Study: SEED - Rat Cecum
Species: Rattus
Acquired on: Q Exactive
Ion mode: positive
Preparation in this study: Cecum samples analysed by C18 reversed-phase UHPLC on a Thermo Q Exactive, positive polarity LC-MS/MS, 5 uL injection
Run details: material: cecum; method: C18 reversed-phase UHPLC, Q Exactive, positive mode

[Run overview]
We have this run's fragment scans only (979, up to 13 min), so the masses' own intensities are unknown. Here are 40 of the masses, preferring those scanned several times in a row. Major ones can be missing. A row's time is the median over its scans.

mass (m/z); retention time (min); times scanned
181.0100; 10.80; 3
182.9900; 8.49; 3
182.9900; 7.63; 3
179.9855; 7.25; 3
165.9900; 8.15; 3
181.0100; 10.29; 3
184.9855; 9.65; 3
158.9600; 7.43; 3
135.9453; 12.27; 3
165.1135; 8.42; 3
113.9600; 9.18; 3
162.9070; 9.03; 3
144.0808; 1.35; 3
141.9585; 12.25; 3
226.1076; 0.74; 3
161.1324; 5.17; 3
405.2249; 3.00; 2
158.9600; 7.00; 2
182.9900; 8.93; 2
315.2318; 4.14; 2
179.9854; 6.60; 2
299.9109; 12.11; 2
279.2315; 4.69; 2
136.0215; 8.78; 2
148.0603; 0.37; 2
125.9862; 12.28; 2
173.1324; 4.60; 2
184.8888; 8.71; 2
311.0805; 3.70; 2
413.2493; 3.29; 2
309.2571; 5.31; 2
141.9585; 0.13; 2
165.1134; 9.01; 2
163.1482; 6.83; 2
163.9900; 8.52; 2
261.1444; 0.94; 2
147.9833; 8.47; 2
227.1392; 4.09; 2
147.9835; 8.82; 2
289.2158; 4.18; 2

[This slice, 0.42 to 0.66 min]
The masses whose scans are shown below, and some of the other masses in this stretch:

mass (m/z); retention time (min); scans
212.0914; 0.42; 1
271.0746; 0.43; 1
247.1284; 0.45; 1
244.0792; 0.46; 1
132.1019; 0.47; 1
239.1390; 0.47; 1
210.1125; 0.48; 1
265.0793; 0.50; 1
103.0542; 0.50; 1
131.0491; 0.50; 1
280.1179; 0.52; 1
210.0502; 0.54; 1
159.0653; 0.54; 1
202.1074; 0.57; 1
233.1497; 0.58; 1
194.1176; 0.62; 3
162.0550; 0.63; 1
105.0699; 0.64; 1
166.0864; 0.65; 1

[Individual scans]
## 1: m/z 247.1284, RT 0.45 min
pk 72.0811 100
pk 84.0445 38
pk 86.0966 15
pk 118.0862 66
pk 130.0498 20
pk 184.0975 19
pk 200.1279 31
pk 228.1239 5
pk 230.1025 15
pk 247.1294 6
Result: [M+H]+ of C10H18N2O5; best candidate, uncertain: gamma-glutamylvaline, CC(C)C(NC(=O)CCC(N)C(=O)O)C(=O)O. Likely class: Carboxylic acids and derivatives.
Structure candidates for C10H18N2O5 [M+H]+, most likely first:
0.69 gamma-glutamylvaline, CC(C)C(NC(=O)CCC(N)C(=O)O)C(=O)O
0.04 2-amino-5-[[(1S)-1-carboxybutyl]amino]-5-oxopentanoic acid, CCCC(NC(=O)CCC(N)C(=O)O)C(=O)O
0.27 none of these
Peak assignments:
72.0811 C4H10N+
84.0445 C4H6NO+
86.0966 C5H12N+
118.0862 C5H12NO2+
130.0498 C5H8NO3+
184.0975 C9H14NO3+ (loss of CH5NO2)
230.1025 C10H16NO5+ (loss of NH3)
247.1294 precursor

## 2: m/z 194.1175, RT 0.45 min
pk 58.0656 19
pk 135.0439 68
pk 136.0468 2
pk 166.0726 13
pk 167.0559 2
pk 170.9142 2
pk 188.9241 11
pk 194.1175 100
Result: [M]+ of C11H16NO2; best candidate, uncertain: (4-carboxyphenyl)methyl-trimethylazanium, C[N+](C)(C)Cc1ccc(C(=O)O)cc1.
Structure candidates for C11H16NO2 [M]+, most likely first:
0.56 (4-carboxyphenyl)methyl-trimethylazanium, C[N+](C)(C)Cc1ccc(C(=O)O)cc1
0.06 (3-carboxyphenyl)methyl-trimethylazanium, C[N+](C)(C)Cc1cccc(C(=O)O)c1
0.38 none of these
Peak assignments:
58.0656 C3H8N+
135.0439 C8H7O2+ (loss of C3H9N)
194.1175 precursor

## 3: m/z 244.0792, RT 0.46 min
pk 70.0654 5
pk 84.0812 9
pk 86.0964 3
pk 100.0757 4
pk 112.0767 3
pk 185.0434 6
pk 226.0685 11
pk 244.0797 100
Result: Ion formula probably C8H15NNaO6+.
Peak assignments:
70.0654 C4H8N+
84.0812 C5H10N+
86.0964 C5H12N+
100.0757 C5H10NO+
112.0767 C6H10NO+
226.0685 C8H13NNaO5+ (loss of H2O)
244.0797 precursor

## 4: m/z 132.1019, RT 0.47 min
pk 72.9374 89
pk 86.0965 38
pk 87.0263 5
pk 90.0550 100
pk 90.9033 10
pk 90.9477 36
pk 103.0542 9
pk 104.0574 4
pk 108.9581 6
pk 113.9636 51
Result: C6H14NO2+; most likely C6H13NO2 as [M+H]+. No structure assigned.

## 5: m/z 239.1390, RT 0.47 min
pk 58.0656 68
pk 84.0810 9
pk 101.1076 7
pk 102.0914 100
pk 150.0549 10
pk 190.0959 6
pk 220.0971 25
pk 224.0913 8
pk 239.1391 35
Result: C12H19N2O3+; most likely C12H18N2O3 as [M+H]+. No structure assigned.
Structure candidates for C12H18N2O3 [M+H]+, most likely first:
0.18 1-(1,3-benzodioxol-5-ylamino)-3-(dimethylamino)propan-2-ol, CN(C)CC(O)CNc1ccc2c(c1)OCO2
0.82 none of these
Peak assignments:
58.0656 C3H8N+
84.0810 C5H10N+
101.1076 C5H13N2+
102.0914 C5H12NO+
150.0549 C8H8NO2+ (loss of C4H11NO)
239.1391 precursor

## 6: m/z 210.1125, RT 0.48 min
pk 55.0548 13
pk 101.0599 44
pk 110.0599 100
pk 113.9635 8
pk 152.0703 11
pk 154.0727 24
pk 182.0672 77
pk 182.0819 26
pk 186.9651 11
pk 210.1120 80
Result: Ion formula probably C11H16NO3+.
Peak assignments:
55.0548 C4H7+
101.0599 C5H9O2+
110.0599 C6H8NO+
152.0703 C8H10NO2+ (loss of C3H6O)
182.0819 C9H12NO3+ (loss of C2H4)
210.1120 precursor

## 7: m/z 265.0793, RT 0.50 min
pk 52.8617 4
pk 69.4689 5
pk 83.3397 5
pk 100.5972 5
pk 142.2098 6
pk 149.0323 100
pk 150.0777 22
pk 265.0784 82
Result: [M+Na]+ of C10H14N2O5; best candidate, uncertain: Thymidine, Cc1cn(C2CC(O)C(CO)O2)c(=O)[nH]c1=O. Likely class: Pyrimidine nucleosides. This scan alone may not settle the call.
Structure candidates for C10H14N2O5 [M+Na]+, most likely first:
0.57 Thymidine, Cc1cn(C2CC(O)C(CO)O2)c(=O)[nH]c1=O
0.05 Cc1cn(C2OCC(O)C2CO)c(=O)nc1O
0.38 none of these
Peak assignments:
149.0323 C5H6N2NaO2+
265.0784 precursor

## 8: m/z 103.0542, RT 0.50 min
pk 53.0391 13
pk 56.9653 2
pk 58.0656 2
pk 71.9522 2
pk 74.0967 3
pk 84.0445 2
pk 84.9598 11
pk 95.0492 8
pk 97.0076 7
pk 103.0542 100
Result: Composition C8H7+; not identified further. This scan alone may not settle the call.

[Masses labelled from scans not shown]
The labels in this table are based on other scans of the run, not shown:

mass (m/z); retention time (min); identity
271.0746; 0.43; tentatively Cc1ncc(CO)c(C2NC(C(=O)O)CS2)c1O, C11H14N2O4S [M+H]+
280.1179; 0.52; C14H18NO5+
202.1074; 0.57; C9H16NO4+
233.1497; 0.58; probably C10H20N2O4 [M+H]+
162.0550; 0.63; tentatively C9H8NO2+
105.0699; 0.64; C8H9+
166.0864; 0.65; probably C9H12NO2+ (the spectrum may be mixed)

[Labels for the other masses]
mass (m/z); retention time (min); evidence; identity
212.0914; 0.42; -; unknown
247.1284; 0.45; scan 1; tentatively gamma-glutamylvaline, C10H18N2O5 [M+H]+
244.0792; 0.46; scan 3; tentatively C8H15NNaO6+
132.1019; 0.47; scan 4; probably C6H13NO2 [M+H]+
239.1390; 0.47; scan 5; probably C12H18N2O3 [M+H]+
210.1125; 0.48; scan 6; tentatively C11H16NO3+
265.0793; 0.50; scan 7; tentatively Thymidine, C10H14N2O5 [M+Na]+
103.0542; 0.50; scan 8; probably C8H7+
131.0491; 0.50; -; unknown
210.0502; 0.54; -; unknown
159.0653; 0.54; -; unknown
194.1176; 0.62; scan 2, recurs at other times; tentatively (4-carboxyphenyl)methyl-trimethylazanium, C11H16NO2 [M]+, usually a lab contaminant (perhaps background, or a peak's tail)